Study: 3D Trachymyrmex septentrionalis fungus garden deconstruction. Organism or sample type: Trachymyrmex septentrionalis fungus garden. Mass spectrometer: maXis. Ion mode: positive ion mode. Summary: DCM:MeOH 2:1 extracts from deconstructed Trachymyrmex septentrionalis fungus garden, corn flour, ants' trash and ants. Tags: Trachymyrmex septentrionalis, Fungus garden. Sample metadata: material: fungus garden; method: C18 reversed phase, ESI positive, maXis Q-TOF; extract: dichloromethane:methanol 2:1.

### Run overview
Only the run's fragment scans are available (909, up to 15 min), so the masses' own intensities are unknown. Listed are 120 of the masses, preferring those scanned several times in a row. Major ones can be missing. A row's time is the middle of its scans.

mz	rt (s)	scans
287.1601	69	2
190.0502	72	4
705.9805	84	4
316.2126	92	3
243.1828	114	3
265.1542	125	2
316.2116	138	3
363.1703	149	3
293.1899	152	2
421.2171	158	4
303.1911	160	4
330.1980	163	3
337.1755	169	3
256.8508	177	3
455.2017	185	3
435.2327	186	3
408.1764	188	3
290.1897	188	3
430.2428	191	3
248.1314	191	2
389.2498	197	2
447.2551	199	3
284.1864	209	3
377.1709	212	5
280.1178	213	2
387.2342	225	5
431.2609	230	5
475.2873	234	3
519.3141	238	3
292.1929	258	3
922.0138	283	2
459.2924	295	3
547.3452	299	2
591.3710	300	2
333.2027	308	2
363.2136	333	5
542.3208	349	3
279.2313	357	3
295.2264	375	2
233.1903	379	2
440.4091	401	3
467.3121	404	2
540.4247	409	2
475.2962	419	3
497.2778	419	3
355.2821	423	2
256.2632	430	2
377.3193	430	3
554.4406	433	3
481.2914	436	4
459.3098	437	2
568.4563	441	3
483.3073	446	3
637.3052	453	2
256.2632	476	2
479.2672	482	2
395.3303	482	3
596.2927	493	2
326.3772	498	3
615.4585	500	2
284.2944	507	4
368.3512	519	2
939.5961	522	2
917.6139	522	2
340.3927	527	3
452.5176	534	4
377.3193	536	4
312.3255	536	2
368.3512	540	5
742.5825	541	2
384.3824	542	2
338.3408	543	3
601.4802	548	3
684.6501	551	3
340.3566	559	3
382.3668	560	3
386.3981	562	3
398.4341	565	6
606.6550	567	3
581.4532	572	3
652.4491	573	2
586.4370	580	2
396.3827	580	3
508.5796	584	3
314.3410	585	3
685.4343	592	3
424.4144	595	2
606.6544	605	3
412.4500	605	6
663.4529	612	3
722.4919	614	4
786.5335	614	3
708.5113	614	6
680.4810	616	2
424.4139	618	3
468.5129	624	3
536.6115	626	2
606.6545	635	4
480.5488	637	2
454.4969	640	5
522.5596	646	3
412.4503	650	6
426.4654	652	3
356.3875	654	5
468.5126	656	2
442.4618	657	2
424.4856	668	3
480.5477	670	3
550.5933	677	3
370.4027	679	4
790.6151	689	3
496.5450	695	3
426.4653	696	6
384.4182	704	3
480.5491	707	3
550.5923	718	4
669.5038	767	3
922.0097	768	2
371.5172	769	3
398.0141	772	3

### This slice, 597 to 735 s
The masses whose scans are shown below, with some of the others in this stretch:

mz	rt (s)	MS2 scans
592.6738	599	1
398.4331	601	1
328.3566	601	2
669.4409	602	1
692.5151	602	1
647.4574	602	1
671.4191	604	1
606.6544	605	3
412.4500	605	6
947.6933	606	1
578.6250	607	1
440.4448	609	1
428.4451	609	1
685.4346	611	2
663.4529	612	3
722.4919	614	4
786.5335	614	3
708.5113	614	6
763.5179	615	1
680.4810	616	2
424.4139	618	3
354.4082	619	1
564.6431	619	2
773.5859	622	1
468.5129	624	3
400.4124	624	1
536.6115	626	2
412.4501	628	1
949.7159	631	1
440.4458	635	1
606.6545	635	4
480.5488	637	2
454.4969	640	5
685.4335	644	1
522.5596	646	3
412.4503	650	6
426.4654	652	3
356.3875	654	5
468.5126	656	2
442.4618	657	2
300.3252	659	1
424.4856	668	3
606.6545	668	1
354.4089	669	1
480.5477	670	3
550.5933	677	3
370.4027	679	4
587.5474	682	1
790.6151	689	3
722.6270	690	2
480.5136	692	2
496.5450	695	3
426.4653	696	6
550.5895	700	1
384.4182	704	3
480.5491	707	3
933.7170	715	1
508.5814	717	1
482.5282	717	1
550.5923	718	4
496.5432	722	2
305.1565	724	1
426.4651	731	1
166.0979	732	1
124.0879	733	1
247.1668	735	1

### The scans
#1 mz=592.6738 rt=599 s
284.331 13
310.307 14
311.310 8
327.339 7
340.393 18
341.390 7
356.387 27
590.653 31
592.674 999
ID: The ion is C41H86N+. A better scan would help confirm this.

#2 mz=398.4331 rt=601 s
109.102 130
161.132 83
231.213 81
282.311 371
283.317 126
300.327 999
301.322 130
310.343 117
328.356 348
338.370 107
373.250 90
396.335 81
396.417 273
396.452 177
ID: Ion formula probably C26H56NO+. A better scan would help confirm this.

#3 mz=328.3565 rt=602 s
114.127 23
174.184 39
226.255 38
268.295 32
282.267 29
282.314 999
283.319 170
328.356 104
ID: The ion is C21H46NO+. A better scan would help confirm this.

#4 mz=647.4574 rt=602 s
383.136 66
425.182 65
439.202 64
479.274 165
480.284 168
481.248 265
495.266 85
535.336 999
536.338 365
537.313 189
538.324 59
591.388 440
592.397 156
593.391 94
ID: Ion formula probably C42H64O3P+.

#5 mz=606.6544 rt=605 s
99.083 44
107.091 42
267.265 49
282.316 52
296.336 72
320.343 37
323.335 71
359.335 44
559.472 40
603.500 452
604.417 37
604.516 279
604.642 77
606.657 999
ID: Reads as siloxane background ion. A better scan would help confirm this.

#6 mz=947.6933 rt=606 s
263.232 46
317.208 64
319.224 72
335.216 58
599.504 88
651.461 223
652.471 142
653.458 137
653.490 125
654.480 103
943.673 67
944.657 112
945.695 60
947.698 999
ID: A weak lead: PI O-43:2, C52H99O12P, [M+H]+.

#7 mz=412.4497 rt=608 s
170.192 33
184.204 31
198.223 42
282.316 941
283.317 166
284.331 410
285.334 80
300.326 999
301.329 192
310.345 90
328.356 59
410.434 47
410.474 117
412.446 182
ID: Ion formula probably C27H58NO+.
Assigned peaks:
  198.223 C13H28N+
  282.316 C19H40N+
  284.331 C19H42N+
  300.326 C19H42NO+

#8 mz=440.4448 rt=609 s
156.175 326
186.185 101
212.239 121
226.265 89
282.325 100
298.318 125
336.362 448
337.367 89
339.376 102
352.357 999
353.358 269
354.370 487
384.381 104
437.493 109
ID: Ion formula probably C28H58NO2+.
Assigned peaks:
  156.175 C10H22N+
  186.185 C11H24NO+
  212.239 C14H30N+
  336.362 C23H46N+
  352.357 C23H46NO+

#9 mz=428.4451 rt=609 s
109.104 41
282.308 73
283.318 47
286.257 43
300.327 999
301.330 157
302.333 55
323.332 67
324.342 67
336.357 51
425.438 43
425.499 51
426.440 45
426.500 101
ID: Candidate ion formulas, none certain: C27H58NO2+ 0.11. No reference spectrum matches.

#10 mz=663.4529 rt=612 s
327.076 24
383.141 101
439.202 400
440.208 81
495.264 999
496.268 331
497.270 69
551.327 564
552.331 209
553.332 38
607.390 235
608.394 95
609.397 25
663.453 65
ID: Tris(2,4-di-tert-butylphenyl)phosphate, C42H63O4P, [M+H]+, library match (level 2). SMILES CC(C)(C)c1ccc(OP(=O)(Oc2ccc(C(C)(C)C)cc2C(C)(C)C)Oc2ccc(C(C)(C)C)cc2C(C)(C)C)c(C(C)(C)C)c1 Stereochemistry is not determined. Class: Organic acids and derivatives / Organic phosphoric acids and derivatives.
Assigned peaks:
  383.141 C22H24O4P+
  439.202 C26H32O4P+
  495.264 C30H40O4P+
  551.327 C34H48O4P+
  607.390 C38H56O4P+
  663.453 C42H64O4P+ precursor

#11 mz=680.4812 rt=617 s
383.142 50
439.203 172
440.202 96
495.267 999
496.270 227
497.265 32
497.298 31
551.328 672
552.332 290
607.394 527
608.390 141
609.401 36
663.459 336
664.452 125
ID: Elutes with scan 10, and the two masses fit one molecule, C42H63O4P, as [M+H]+ there and [M+NH4]+ here. Likely Tris(2,4-di-tert-butylphenyl)phosphate, CC(C)(C)c1ccc(OP(=O)(Oc2ccc(C(C)(C)C)cc2C(C)(C)C)Oc2ccc(C(C)(C)C)cc2C(C)(C)C)c(C(C)(C)C)c1 (C42H63O4P, [M+NH4]+). Likely class: Organic phosphoric acids and derivatives.
Ranked candidates for C42H63O4P [M+NH4]+:
  Tris(2,4-di-tert-butylphenyl)phosphate, CC(C)(C)c1ccc(OP(=O)(Oc2ccc(C(C)(C)C)cc2C(C)(C)C)Oc2ccc(C(C)(C)C)cc2C(C)(C)C)c(C(C)(C)C)c1, p=0.80
  not listed, p=0.20
Assigned peaks:
  383.142 C22H24O4P+
  439.203 C26H32O4P+
  440.202 C25H31NO4P+
  495.267 C30H40O4P+
  551.328 C34H48O4P+
  607.394 C38H56O4P+
  608.390 C37H55NO4P+
  663.459 C42H64O4P+
  664.452 C41H63NO4P+

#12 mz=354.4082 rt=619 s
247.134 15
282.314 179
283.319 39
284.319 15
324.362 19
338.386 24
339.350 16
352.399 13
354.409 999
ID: The ion is C24H52N+. A better scan would help confirm this.

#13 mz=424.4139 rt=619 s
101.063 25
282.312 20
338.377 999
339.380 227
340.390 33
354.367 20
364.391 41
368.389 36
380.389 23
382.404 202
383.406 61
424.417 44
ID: The ion is C27H54NO2+. A better scan would help confirm this.

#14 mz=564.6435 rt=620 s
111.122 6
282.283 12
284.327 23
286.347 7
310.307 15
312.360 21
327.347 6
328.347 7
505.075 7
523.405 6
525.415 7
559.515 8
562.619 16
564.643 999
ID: Ion formula probably C39H82N+.

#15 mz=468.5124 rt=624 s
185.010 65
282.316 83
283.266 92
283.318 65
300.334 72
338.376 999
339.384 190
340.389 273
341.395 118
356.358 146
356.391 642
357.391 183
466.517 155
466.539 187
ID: Ion formula probably C31H66NO+.

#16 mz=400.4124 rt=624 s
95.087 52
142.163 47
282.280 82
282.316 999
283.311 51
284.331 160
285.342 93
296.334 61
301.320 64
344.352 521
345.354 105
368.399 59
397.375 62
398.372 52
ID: Ion formula probably C25H54NO2+. A better scan would help confirm this.
Assigned peaks:
  95.087 C7H11+
  282.316 C19H40N+
  284.331 C19H42N+
  296.334 C20H42N+
  344.352 C21H46NO2+

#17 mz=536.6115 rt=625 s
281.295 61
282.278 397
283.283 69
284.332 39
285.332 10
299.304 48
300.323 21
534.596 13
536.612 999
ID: Ion formula probably C37H78N+.

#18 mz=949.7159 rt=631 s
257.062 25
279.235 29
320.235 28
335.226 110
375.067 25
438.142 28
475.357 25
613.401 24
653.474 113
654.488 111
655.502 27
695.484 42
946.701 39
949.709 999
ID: Ion formula probably C57H98NaO9+.
Assigned peaks:
  653.474 C39H66NaO6+
  695.484 C41H68NaO7+
  949.709 C57H98NaO9+ precursor

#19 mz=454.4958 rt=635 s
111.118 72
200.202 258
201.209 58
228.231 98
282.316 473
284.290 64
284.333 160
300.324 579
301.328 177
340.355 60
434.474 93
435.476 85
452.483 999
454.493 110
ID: Ion formula probably C30H64NO+. A better scan would help confirm this.

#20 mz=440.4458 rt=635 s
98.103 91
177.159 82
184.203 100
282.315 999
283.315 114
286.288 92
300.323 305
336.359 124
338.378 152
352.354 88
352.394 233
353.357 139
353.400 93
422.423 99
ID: Ion formula probably C28H58NO2+.
Assigned peaks:
  282.315 C19H40N+
  338.378 C23H48N+
  352.394 C24H50N+

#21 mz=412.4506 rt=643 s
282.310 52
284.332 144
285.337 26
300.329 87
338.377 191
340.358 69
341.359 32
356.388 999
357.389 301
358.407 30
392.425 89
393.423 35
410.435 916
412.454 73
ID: Ion formula probably C27H58NO+.

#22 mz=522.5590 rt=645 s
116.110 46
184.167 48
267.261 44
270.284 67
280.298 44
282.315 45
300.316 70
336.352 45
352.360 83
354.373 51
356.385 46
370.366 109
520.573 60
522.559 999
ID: Ion formula probably C35H72NO+. A better scan would help confirm this.

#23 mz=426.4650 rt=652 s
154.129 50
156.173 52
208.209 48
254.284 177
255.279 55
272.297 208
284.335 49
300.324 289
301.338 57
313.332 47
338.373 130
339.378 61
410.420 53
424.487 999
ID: Ion formula probably C28H60NO+. A better scan would help confirm this. Much of the strong signal is not assigned to this ion.

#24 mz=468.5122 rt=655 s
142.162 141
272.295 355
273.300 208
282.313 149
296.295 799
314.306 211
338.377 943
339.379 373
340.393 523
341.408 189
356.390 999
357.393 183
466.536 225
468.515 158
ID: The ion is C31H66NO+. A better scan would help confirm this.

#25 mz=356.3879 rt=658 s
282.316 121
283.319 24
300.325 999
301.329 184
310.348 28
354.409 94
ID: Losses from the precursor: C4H8 to 300.325. Candidate ion formulas, none certain: C23H50NO+ 0.69. The first would be C23H49NO as [M+H]+. If C23H50NO+: fragment formulas: 300.325 C19H42NO+, 282.316 C19H40N+. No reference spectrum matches.

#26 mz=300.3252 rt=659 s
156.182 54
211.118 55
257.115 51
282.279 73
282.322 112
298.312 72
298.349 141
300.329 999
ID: The ion is C19H42NO+. A better scan would help confirm this.

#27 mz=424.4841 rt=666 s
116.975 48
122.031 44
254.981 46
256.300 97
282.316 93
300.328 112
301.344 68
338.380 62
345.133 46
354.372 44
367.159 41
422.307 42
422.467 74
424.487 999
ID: Ion formula probably C29H62N+. A better scan would help confirm this.

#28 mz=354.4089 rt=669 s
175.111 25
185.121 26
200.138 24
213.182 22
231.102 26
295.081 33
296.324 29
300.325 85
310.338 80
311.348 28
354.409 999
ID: Ion formula probably C24H52N+.

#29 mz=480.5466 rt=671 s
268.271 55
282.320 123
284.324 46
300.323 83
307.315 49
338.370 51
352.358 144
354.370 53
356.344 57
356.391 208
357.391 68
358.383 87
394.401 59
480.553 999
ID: Ion formula probably C33H70N+. A better scan would help confirm this.

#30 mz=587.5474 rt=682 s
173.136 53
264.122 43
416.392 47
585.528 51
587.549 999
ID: The ion is C36H72N2NaO2+. Another ion of the same compound would help confirm this.

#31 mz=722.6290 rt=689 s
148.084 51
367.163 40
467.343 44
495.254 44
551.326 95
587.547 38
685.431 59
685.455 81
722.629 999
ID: Ion formula probably C42H85NNaO6+. Another ion of the same compound would help confirm this.

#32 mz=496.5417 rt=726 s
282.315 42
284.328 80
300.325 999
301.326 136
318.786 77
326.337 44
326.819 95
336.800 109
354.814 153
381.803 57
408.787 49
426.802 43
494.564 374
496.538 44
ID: Ion formula probably C33H70NO+. A better scan would help confirm this.

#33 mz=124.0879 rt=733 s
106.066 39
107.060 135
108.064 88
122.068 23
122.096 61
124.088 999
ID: Fragments with one fitting formula: 107.060 C6H7N2+. Formula: undetermined. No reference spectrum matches.

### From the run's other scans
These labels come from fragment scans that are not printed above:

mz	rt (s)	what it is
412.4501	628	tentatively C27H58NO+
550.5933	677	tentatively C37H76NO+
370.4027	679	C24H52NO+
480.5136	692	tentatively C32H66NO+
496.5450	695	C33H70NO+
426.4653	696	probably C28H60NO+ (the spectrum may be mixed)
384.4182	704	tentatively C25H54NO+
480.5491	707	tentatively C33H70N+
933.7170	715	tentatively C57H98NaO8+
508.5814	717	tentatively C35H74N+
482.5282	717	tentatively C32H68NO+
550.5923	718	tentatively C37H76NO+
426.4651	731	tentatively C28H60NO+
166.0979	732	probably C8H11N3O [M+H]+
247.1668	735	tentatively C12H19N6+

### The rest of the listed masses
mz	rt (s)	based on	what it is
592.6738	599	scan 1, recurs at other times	probably C41H86N+ (perhaps background, or a peak's tail)
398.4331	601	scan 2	tentatively C26H56NO+
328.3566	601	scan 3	probably C21H46NO+
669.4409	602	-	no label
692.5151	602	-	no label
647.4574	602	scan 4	tentatively C42H64O3P+
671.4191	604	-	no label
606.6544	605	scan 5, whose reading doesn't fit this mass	no label
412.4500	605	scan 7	tentatively C27H58NO+
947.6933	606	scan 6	tentatively PI O-43:2, C52H99O12P [M+H]+
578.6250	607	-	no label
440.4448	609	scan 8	tentatively C28H58NO2+
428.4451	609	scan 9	no label
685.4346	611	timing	probably [M+Na]+ of the molecule that gives 663.4529 (putatively Tris(2,4-di-tert-butylphenyl)phosphate), usually a lab contaminant
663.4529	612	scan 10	putatively Tris(2,4-di-tert-butylphenyl)phosphate, C42H63O4P [M+H]+, usually a lab contaminant
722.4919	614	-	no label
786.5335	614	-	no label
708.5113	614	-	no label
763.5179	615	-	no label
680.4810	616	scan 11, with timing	probably [M+NH4]+ of the molecule that gives 663.4529 (putatively Tris(2,4-di-tert-butylphenyl)phosphate), usually a lab contaminant
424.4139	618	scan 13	probably C27H54NO2+
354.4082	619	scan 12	probably C24H52N+
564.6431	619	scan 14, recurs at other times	tentatively C39H82N+ (perhaps background, or a peak's tail)
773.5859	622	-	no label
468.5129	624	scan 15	tentatively C31H66NO+
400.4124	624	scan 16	tentatively C25H54NO2+
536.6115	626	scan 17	tentatively C37H78N+
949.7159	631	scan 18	tentatively C57H98NaO9+
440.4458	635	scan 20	tentatively C28H58NO2+
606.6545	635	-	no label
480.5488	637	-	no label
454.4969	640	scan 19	tentatively C30H64NO+
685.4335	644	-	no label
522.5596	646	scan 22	tentatively C35H72NO+
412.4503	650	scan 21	tentatively C27H58NO+
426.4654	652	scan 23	tentatively C28H60NO+ (the spectrum may be mixed)
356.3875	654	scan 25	no label
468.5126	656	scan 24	probably C31H66NO+
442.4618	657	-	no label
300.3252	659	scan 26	probably C19H42NO+
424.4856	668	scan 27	tentatively C29H62N+
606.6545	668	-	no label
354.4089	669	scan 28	tentatively C24H52N+
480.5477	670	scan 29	tentatively C33H70N+
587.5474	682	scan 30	probably C36H72N2NaO2+
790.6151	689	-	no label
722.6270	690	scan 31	tentatively C42H85NNaO6+
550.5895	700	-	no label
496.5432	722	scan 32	tentatively C33H70NO+
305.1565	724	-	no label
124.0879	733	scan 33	no label

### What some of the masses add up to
- At 612 s, 3 masses probably come from one molecule, putatively Tris(2,4-di-tert-butylphenyl)phosphate (C42H63O4P), usually a lab contaminant: 663.4529 [M+H]+, 685.4346 [M+Na]+ and 680.4810 [M+NH4]+.